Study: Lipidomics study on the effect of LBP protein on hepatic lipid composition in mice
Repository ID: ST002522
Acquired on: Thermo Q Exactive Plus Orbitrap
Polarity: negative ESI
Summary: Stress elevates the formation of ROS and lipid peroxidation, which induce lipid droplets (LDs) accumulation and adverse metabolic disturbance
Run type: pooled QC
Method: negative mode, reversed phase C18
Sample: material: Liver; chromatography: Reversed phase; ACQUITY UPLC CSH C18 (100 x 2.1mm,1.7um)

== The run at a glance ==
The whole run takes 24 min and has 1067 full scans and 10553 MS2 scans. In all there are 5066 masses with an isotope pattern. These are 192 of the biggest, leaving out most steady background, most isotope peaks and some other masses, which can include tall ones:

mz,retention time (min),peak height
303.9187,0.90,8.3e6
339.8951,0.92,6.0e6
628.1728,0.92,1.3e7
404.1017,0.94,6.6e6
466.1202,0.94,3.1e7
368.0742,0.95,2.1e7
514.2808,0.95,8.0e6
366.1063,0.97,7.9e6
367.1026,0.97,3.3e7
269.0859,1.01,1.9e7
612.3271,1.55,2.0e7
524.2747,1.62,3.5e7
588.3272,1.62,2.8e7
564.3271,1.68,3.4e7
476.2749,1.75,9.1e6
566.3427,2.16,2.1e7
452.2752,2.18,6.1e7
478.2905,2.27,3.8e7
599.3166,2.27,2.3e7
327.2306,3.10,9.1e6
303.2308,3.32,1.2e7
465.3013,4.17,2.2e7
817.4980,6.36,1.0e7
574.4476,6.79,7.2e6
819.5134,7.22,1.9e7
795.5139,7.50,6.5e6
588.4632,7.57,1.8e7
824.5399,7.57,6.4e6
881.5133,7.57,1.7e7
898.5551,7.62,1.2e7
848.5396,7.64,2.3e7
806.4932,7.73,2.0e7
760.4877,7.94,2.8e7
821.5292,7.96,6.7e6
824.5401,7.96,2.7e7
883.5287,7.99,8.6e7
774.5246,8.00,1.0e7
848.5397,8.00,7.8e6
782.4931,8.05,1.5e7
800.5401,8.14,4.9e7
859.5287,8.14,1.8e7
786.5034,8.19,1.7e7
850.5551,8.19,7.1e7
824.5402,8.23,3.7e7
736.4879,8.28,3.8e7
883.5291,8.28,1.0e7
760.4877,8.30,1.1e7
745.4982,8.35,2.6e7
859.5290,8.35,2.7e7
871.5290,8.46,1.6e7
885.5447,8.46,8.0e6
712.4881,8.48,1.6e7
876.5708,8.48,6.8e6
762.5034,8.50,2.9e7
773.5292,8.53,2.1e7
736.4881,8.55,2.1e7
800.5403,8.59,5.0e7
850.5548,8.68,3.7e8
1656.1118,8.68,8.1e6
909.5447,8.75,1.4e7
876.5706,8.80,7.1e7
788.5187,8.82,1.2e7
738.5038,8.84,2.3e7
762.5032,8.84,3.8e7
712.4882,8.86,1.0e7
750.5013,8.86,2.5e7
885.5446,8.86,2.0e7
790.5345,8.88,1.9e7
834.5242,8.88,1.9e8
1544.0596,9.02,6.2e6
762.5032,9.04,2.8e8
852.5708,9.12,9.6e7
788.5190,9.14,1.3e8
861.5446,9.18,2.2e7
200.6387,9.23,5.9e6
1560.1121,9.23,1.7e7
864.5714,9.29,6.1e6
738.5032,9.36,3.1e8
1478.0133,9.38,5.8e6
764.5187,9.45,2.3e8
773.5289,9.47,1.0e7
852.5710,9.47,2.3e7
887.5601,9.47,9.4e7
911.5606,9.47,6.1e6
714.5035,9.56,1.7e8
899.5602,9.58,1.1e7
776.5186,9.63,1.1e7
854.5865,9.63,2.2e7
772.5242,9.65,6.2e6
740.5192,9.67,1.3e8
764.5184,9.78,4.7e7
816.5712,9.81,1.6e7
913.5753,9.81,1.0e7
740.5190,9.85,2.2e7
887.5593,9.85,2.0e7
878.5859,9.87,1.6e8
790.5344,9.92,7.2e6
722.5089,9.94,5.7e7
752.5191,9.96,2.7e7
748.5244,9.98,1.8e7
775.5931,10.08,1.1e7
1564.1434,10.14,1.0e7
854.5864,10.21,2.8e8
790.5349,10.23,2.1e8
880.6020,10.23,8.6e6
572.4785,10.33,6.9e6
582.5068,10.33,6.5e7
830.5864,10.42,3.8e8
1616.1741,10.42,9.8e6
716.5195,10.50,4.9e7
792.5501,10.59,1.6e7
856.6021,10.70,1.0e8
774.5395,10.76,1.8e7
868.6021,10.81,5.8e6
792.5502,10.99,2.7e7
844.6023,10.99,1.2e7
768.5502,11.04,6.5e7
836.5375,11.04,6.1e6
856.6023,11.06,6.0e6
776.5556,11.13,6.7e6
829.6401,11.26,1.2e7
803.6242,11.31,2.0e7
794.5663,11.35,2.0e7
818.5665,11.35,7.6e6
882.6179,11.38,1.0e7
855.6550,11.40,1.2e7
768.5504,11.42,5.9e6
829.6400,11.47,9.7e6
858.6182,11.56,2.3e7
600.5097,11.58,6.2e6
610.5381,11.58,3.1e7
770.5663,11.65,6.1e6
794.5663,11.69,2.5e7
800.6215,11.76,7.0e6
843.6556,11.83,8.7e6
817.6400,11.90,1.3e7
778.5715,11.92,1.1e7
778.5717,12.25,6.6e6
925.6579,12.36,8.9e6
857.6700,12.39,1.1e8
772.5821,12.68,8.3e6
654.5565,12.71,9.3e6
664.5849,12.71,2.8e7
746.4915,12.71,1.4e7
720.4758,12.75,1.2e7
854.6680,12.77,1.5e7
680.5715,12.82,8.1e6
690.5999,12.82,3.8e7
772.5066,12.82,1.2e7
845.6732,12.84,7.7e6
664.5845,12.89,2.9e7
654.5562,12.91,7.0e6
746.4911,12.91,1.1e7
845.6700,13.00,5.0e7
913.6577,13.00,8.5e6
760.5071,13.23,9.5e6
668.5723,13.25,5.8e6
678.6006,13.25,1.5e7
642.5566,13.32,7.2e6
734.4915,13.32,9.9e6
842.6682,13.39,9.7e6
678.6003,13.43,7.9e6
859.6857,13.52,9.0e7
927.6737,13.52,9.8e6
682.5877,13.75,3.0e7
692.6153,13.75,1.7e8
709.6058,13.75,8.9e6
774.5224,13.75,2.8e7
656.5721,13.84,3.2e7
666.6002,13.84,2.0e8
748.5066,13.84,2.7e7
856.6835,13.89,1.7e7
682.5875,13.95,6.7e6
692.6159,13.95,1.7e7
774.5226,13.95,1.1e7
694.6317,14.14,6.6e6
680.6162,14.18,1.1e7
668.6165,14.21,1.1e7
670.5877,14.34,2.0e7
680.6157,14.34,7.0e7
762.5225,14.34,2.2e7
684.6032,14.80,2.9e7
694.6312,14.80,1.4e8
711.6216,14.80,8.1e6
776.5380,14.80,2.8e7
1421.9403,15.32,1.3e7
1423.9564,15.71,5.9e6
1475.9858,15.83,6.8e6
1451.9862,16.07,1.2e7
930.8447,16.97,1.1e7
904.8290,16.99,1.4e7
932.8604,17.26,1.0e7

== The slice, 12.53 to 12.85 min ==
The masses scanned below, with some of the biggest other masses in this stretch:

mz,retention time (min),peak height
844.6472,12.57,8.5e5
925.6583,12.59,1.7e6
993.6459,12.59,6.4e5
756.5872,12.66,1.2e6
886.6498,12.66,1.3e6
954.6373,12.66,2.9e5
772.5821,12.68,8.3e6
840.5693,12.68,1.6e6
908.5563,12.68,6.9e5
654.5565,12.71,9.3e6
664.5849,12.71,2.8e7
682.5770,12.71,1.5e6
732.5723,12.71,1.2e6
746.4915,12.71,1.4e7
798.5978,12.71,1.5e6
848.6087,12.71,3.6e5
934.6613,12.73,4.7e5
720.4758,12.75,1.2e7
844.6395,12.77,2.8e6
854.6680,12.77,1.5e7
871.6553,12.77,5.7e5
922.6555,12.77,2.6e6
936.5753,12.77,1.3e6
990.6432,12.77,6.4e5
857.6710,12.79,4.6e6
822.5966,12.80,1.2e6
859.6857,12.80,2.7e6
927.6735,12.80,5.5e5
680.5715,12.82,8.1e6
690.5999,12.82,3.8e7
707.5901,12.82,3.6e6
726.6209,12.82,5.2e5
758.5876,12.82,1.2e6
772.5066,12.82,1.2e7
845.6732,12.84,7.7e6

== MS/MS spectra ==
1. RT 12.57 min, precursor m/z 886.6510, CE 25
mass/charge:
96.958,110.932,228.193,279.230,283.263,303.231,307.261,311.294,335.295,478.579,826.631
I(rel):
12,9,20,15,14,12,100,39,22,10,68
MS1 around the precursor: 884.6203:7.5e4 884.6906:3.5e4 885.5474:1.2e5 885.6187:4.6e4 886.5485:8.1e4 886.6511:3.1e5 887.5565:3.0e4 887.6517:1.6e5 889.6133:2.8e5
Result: The fragments point to phosphatidylcholine: PC 20:0_20:2, C48H92NO8P, [M+HCOO]-. Chain lengths come from the fragments; sn-positions and double-bond positions are open.
Peaks:
311.294: C20H39O2-
307.261: C20H35O2-
303.231: C20H31O2-
283.263: C18H35O2-
279.230: C18H31O2-

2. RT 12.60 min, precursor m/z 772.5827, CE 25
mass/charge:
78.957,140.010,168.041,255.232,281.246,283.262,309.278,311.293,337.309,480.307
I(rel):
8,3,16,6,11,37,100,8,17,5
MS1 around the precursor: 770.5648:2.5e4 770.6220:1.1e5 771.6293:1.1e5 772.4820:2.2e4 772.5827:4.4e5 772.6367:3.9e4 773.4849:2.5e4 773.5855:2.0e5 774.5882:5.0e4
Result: PE 18:0_20:1, C43H84NO8P, [M-H]-; phosphatidylethanolamine by its class-specific fragments. Chain lengths come from the fragments; sn-positions and double-bond positions are open.
Peaks:
480.307: C23H47NO7P-
337.309: C22H41O2-
311.293: C20H39O2-
309.278: C20H37O2-
283.262: C18H35O2-
281.246: C18H33O2-
255.232: C16H31O2-
168.041: C4H11NO4P-

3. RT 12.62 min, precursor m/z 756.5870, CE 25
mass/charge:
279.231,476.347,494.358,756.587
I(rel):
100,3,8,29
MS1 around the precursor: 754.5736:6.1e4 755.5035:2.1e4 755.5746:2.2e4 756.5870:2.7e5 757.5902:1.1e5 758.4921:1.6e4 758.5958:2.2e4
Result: Likely formula C43H84NO7P ([M-H]-, ion C43H83NO7P-). Estimated probability 1.00. Likely class: Glycerophospholipids.
Peaks:
756.587: precursor
494.358: C25H53NO6P-
279.231: C18H31O2-

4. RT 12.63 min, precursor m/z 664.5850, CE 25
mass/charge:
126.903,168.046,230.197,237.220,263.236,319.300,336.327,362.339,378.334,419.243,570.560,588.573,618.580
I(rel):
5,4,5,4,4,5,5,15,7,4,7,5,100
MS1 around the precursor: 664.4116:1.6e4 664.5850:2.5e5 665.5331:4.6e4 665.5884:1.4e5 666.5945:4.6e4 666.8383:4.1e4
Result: Composition C41H78NO5-; not identified further. Estimated probability 1.00. Likely class: Sphingolipids.
Peaks:
618.580: C40H76NO3- (loss of CH2O2)
378.334: C24H44NO2-
362.339: C24H44NO-
263.236: C18H31O-
237.220: C16H29O-

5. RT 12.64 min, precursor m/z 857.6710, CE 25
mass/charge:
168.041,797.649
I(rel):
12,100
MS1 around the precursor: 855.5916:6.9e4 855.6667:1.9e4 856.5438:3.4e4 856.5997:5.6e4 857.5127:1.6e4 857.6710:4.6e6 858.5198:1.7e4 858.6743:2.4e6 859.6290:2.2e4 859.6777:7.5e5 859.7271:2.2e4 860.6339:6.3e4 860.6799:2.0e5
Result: Composition C48H94N2O8P-; not identified further. Estimated probability 1.00. Likely class: Sphingolipids.
Peaks:
797.649: C46H90N2O6P- (loss of C2H4O2)
168.041: C4H11NO4P-

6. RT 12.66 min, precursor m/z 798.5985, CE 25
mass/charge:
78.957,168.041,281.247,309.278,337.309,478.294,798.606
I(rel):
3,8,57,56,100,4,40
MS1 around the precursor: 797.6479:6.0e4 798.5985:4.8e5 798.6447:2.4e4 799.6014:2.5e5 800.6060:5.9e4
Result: [M-H]- of PE 40:2, C45H86NO8P (rule-based lipid annotation).
Peaks:
337.309: C22H41O2-
309.278: C20H37O2-
281.247: C18H33O2-
168.041: C4H11NO4P-

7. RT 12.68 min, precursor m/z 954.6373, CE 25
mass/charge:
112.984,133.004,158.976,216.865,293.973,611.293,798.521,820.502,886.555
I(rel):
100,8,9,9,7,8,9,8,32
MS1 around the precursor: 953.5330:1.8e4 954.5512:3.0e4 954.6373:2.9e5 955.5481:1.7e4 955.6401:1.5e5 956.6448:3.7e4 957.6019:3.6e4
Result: Appears at about the same time as scan 1, and together they fit one molecule, C48H92NO8P, as [M+HCOO]- there and [M+HCOO+HCOONa]- here. So this ion is probably C50H94NNaO12P-.
Peaks:
611.293: C29H49NaO10P-
112.984: C2H2NaO4-

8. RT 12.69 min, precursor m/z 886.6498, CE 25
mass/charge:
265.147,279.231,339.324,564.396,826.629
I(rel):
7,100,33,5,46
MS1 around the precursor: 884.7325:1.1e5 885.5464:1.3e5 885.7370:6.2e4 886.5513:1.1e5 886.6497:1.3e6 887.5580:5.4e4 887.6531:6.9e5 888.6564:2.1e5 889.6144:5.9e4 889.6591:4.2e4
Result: Fragments are those of a phosphatidylcholine. Mass fits PC 18:2_22:0, C48H92NO8P, as [M+HCOO]-. Chain lengths come from the fragments; sn-positions and double-bond positions are open.
Peaks:
826.629: C47H89NO8P- (loss of C2H4O2)
339.324: C22H43O2-
279.231: C18H31O2-

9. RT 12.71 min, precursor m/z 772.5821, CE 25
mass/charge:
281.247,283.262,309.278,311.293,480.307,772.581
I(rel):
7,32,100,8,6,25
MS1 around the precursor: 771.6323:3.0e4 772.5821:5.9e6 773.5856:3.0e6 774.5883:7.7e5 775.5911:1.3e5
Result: [M-H]- of PE 18:0_20:1, C43H84NO8P (rule-based lipid annotation).
Peaks:
772.581: precursor
480.307: C23H47NO7P-
311.293: C20H39O2-
309.278: C20H37O2-
283.262: C18H35O2-
281.247: C18H33O2-

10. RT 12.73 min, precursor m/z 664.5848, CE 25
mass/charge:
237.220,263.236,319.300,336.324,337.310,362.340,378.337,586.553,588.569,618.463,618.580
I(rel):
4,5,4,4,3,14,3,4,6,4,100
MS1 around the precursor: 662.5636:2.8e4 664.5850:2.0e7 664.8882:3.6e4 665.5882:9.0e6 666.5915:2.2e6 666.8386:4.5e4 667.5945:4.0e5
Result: Composition C41H78NO5-; not identified further. Estimated probability 1.00.
Peaks:
618.580: C40H76NO3- (loss of CH2O2)
588.569: C39H74NO2- (loss of C2H4O3)
362.340: C24H44NO-
263.236: C18H31O-
237.220: C16H29O-

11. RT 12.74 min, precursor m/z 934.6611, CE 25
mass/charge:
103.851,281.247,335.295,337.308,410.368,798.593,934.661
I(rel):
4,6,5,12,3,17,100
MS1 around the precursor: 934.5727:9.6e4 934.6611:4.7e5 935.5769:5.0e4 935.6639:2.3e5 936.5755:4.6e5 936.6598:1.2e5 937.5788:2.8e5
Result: Best ion formula, uncertain: C51H98ClNO9P-. This ion alone may not settle the call. Estimated probability 0.68.
Peaks:
934.661: precursor
798.593: C45H85NO8P-
337.308: C22H41O2-
281.247: C18H33O2-

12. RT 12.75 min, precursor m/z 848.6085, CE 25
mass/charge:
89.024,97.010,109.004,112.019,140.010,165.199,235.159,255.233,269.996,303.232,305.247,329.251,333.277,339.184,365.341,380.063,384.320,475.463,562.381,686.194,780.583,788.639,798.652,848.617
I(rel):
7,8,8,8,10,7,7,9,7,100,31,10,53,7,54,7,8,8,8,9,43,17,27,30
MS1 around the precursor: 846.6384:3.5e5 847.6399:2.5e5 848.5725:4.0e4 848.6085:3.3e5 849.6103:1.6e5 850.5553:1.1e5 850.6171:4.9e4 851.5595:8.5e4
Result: Probably PE 44:5, C49H88NO8P, as [M-H]-. Estimated probability 0.90.
Peaks:
848.617: precursor
780.583: C45H83NO7P- (loss of C4H4O)
333.277: C22H37O2-
303.232: C20H31O2-
140.010: C2H7NO4P-
89.024: C3H5O3-

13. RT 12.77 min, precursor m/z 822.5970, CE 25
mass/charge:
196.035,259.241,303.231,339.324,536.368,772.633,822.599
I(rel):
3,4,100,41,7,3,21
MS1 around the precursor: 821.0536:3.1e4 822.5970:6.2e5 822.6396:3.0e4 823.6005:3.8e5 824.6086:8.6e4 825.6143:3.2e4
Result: Fragments are those of a phosphatidylethanolamine. Mass fits PE 20:4_22:0, C47H86NO8P, as [M-H]-. Chain lengths come from the fragments; sn-positions and double-bond positions are open.
Peaks:
822.599: precursor
536.368: C27H55NO7P-
339.324: C22H43O2-
303.231: C20H31O2-
259.241: C19H31-

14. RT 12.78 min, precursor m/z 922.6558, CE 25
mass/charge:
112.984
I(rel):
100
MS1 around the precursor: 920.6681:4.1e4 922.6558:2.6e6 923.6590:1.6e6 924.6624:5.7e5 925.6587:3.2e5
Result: Composition C50H93NNaO12-; not identified further. This ion alone may not settle the call. Estimated probability 0.91.
Peaks:
112.984: C2H2NaO4-

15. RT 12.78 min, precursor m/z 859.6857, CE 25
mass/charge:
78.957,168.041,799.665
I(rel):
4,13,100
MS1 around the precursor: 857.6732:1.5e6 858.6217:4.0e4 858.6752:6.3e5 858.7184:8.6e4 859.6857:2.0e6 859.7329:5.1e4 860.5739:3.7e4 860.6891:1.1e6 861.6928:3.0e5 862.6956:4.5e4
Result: Fragments are those of a sphingomyelin. Mass fits SM 42:1;O2, C47H95N2O6P, as [M+HCOO]-. Only the total of carbons and double bonds is known.
Peaks:
799.665: C46H92N2O6P- (loss of C2H4O2)
168.041: C4H11NO4P-

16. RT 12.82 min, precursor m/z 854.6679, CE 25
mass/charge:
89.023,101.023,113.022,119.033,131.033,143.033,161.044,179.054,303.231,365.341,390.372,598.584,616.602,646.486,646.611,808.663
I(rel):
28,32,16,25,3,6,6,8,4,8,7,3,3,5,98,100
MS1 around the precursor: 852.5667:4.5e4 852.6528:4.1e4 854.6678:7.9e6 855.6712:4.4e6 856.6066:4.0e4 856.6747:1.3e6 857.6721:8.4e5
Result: Composition C49H92NO10-; not identified further. Estimated probability 1.00.
Peaks:
808.663: C48H90NO8- (loss of CH2O2)
646.611: C42H80NO3-
646.486: C35H68NO9-
390.372: C26H48NO-
161.044: C6H9O5-
101.023: C4H5O3-

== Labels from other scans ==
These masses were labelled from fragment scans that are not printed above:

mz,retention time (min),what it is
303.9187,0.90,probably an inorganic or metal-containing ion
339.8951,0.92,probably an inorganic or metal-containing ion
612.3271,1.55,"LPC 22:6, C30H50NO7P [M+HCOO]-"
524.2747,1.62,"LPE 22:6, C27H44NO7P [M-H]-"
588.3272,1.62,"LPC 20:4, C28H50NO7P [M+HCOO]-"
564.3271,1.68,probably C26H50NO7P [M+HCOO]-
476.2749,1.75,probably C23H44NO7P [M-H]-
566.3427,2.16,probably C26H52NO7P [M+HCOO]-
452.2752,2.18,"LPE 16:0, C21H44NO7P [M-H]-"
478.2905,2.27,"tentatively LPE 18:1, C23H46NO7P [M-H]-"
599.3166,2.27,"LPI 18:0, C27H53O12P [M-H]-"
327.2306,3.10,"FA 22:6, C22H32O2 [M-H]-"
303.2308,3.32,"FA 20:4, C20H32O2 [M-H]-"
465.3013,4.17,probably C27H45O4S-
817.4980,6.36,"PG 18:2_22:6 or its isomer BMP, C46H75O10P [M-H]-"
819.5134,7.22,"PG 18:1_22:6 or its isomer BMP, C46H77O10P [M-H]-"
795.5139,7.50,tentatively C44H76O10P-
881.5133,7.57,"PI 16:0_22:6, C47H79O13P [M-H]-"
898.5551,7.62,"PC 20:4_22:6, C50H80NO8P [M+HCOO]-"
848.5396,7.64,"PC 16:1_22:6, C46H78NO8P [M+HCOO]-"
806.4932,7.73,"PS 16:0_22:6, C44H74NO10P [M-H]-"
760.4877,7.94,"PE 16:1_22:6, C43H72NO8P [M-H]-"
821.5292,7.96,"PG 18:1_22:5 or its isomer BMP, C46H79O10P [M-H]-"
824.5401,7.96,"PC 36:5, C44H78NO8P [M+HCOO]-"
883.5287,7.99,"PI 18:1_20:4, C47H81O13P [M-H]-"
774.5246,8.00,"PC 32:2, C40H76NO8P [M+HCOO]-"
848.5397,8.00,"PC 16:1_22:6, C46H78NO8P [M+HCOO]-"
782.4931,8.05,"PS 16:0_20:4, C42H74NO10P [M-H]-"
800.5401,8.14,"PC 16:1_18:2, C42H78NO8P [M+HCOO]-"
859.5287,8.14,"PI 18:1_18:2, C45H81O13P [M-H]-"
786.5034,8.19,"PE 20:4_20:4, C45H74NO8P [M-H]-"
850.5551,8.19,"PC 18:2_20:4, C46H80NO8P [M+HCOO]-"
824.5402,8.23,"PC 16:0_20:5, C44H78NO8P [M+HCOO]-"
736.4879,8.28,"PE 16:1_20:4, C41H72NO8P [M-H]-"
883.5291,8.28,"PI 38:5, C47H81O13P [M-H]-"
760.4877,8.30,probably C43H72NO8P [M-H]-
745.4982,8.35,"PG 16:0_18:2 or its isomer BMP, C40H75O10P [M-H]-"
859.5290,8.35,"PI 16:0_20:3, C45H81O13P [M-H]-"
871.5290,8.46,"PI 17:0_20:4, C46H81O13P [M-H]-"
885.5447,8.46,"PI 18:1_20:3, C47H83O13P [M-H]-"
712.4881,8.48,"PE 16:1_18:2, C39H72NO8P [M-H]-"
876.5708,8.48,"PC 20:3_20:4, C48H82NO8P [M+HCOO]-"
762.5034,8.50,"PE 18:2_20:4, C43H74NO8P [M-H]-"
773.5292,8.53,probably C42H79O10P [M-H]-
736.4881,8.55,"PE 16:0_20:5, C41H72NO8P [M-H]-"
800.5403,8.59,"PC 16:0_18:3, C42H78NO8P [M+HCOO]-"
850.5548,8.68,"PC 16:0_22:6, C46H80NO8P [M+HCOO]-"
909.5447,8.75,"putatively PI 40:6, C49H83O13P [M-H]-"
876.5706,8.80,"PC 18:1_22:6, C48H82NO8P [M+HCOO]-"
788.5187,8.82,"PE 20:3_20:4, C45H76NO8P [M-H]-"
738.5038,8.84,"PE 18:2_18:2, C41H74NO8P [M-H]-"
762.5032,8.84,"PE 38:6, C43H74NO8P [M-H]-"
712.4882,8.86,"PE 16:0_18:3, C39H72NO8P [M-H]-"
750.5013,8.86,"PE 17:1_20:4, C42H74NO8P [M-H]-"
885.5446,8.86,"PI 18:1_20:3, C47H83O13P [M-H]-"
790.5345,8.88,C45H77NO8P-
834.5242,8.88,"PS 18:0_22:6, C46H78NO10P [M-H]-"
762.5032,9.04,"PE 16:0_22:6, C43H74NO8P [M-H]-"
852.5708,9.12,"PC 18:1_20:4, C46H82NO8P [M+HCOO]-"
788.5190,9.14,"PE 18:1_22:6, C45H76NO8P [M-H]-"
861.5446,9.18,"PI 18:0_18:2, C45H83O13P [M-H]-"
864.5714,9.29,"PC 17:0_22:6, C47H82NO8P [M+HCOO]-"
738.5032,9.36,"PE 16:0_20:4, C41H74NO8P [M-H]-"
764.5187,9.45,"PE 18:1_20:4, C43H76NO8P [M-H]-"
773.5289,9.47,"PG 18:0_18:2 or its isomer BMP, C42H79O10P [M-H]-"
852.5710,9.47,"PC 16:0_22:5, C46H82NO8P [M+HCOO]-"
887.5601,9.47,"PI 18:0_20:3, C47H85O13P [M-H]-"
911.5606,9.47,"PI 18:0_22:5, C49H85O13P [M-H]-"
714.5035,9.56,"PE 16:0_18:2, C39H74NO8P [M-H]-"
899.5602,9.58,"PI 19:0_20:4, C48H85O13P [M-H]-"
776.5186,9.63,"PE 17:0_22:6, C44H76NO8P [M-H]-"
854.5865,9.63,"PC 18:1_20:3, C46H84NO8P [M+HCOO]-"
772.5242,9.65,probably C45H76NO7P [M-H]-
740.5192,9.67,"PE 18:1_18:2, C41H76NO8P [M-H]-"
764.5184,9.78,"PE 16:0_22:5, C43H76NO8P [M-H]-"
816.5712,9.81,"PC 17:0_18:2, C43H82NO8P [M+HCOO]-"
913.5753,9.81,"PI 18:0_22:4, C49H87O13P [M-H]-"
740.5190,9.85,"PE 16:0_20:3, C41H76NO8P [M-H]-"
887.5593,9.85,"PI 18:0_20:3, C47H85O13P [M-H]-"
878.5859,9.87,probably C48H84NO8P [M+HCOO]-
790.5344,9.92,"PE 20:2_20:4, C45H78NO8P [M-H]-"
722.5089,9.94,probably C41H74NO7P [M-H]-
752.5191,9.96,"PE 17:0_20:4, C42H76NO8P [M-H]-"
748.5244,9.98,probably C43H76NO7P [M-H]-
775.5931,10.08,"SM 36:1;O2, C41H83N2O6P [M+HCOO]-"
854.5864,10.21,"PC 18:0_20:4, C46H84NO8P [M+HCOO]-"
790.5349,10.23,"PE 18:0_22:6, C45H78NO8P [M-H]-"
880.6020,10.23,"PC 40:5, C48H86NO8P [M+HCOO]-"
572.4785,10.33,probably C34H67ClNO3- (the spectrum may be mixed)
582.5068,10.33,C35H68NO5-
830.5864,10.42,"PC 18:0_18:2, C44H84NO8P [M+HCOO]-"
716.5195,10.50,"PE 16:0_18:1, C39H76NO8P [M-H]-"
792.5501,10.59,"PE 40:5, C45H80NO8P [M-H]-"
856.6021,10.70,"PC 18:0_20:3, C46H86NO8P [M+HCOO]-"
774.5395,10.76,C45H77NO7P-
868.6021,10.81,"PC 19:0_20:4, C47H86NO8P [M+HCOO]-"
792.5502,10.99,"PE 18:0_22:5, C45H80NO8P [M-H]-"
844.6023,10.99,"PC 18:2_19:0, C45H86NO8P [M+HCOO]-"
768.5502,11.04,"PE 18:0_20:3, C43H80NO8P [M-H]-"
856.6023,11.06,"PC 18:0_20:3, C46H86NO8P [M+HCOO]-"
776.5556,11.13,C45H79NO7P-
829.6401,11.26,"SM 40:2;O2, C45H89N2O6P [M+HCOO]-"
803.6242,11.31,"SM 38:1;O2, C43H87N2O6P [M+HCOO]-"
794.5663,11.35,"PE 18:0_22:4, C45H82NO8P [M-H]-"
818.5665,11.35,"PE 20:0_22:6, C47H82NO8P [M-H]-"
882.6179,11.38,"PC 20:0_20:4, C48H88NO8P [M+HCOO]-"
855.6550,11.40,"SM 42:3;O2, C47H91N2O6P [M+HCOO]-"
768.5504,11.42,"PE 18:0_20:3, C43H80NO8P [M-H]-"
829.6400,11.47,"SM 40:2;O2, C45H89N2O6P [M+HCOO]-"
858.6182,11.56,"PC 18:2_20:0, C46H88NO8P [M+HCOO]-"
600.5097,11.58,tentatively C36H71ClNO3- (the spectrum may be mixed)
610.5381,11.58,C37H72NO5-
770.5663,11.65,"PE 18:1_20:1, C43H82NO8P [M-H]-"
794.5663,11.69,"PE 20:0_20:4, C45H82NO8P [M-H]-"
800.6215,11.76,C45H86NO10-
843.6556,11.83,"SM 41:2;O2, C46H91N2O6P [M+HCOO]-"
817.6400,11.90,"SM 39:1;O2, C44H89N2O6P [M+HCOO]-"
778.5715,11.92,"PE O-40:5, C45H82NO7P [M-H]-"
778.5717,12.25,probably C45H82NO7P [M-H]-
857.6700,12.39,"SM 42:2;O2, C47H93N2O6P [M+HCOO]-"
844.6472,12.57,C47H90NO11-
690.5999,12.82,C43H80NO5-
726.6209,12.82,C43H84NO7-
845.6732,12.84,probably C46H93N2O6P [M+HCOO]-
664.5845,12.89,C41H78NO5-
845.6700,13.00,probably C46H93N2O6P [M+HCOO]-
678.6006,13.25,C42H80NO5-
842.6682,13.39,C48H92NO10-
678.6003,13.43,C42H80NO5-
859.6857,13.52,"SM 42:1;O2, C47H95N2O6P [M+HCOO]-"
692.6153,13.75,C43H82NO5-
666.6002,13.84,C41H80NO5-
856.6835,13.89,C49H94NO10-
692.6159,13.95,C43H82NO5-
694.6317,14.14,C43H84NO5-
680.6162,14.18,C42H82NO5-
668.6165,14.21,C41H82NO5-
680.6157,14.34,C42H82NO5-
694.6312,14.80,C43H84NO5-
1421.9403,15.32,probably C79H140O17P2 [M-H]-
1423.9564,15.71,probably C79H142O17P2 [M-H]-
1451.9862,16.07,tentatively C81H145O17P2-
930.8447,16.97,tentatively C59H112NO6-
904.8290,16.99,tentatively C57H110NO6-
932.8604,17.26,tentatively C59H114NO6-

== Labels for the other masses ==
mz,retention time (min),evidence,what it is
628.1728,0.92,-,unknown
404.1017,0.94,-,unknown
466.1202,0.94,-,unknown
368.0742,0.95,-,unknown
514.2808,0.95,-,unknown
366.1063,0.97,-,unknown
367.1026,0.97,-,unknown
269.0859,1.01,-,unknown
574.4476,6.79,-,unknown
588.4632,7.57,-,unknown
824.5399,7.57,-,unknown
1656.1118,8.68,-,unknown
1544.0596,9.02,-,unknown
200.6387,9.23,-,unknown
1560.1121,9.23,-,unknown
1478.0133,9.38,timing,probably [2M-H]- of the molecule that gives 738.5032 (PE 16:0_20:4)
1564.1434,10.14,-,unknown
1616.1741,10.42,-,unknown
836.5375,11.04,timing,probably [M-H+HCOONa]- of the molecule that gives 768.5502 (PE 18:0_20:3)
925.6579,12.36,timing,probably [M+HCOO+HCOONa]- of the molecule that gives 857.6700 (SM 42:2;O2)
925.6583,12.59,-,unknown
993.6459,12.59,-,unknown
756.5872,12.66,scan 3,probably C43H84NO7P [M-H]-
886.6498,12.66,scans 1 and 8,"PC 20:0_20:2, C48H92NO8P [M+HCOO]-"
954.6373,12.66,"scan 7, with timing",probably [M+HCOO+HCOONa]- of the molecule that gives 886.6498 (PC 20:0_20:2)
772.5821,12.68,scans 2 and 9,"PE 18:0_20:1, C43H84NO8P [M-H]-"
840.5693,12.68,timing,probably [M-H+HCOONa]- of the molecule that gives 772.5821 (PE 18:0_20:1)
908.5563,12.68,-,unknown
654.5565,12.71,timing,probably [M+Cl]- of the molecule that gives 664.5849 (C40H77NO3)
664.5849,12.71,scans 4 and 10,"C41H78NO5-, which with 654.5565 and 732.5723 fits [M+HCOO]- of C40H77NO3"
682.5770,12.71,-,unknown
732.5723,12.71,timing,probably [M+HCOO+HCOONa]- of the molecule that gives 664.5849 (C40H77NO3)
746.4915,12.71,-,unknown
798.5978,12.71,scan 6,"PE 40:2, C45H86NO8P [M-H]-"
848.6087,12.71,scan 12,"likely PE 44:5, C49H88NO8P [M-H]-"
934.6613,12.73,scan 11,tentatively C51H98ClNO9P-
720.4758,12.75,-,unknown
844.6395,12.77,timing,probably [M+Cl]- of the molecule that gives 854.6680 (C48H91NO8)
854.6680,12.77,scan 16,"C49H92NO10-, which with 844.6395, 871.6553 and 922.6555 fits [M+HCOO]- of C48H91NO8"
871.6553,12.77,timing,probably [M+NO3]- of the molecule that gives 854.6680 (C48H91NO8)
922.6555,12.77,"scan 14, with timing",probably [M+HCOO+HCOONa]- of the molecule that gives 854.6680 (C48H91NO8)
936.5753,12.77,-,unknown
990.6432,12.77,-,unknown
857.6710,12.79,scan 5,C48H94N2O8P-
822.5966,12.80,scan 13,"PE 20:4_22:0, C47H86NO8P [M-H]-"
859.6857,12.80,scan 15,"SM 42:1;O2, C47H95N2O6P [M+HCOO]-"
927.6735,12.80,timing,probably [M+HCOO+HCOONa]- of the molecule that gives 859.6857 (SM 42:1;O2)
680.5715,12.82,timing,probably [M+Cl]- of the molecule that gives 690.5999 (C42H79NO3)
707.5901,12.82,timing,probably [M+NO3]- of the molecule that gives 690.5999 (C42H79NO3)
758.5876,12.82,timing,probably [M+HCOO+HCOONa]- of the molecule that gives 690.5999 (C42H79NO3)
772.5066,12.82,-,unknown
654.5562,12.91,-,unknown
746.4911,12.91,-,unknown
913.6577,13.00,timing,probably [M+HCOO+HCOONa]- of the molecule that gives 845.6700 (C46H93N2O6P)
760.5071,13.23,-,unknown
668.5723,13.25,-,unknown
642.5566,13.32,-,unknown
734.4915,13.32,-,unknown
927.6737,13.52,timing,probably [M+HCOO+HCOONa]- of the molecule that gives 859.6857 (SM 42:1;O2)
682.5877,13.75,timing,probably [M+Cl]- of the molecule that gives 692.6153 (C42H81NO3)
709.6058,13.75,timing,probably [M+NO3]- of the molecule that gives 692.6153 (C42H81NO3)
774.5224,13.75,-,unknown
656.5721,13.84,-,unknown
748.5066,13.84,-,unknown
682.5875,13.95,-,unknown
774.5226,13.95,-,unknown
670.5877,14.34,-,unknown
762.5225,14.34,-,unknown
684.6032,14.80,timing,probably [M+Cl]- of the molecule that gives 694.6312 (C42H83NO3)
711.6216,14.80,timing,probably [M+NO3]- of the molecule that gives 694.6312 (C42H83NO3)
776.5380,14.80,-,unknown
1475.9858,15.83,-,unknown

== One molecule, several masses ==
- At 9.36 min, 2 masses probably come from one molecule, PE 16:0_20:4 (C41H74NO8P): 738.5032 [M-H]- and 1478.0133 [2M-H]-.
- At 11.04 min, 2 masses probably come from one molecule, PE 18:0_20:3 (C43H80NO8P): 768.5502 [M-H]- and 836.5375 [M-H+HCOONa]-.
- At 12.39 min, 2 masses probably come from one molecule, SM 42:2;O2 (C47H93N2O6P): 857.6700 [M+HCOO]- and 925.6579 [M+HCOO+HCOONa]-.
- At 12.66 min, 2 masses probably come from one molecule, PC 20:0_20:2 (C48H92NO8P): 886.6498 [M+HCOO]- and 954.6373 [M+HCOO+HCOONa]-.
- At 12.68 min, 2 masses probably come from one molecule, PE 18:0_20:1 (C43H84NO8P): 772.5821 [M-H]- and 840.5693 [M-H+HCOONa]-.
- At 12.71 min, 3 masses probably come from one molecule, C40H77NO3: 664.5849 [M+HCOO]-, 654.5565 [M+Cl]- and 732.5723 [M+HCOO+HCOONa]-.
- At 12.77 min, 4 masses probably come from one molecule, C48H91NO8: 854.6680 [M+HCOO]-, 844.6395 [M+Cl]-, 871.6553 [M+NO3]- and 922.6555 [M+HCOO+HCOONa]-.
- At 12.80 min, 2 masses probably come from one molecule, SM 42:1;O2 (C47H95N2O6P): 859.6857 [M+HCOO]- and 927.6735 [M+HCOO+HCOONa]-.
- At 12.82 min, 4 masses probably come from one molecule, C42H79NO3: 690.5999 [M+HCOO]-, 680.5715 [M+Cl]-, 707.5901 [M+NO3]- and 758.5876 [M+HCOO+HCOONa]-.
- At 13.00 min, 2 masses probably come from one molecule, C46H93N2O6P: 845.6700 [M+HCOO]- and 913.6577 [M+HCOO+HCOONa]-.
- At 13.52 min, 2 masses probably come from one molecule, SM 42:1;O2 (C47H95N2O6P): 859.6857 [M+HCOO]- and 927.6737 [M+HCOO+HCOONa]-.
- At 13.75 min, 3 masses probably come from one molecule, C42H81NO3: 692.6153 [M+HCOO]-, 682.5877 [M+Cl]- and 709.6058 [M+NO3]-.
- At 14.80 min, 3 masses probably come from one molecule, C42H83NO3: 694.6312 [M+HCOO]-, 684.6032 [M+Cl]- and 711.6216 [M+NO3]-.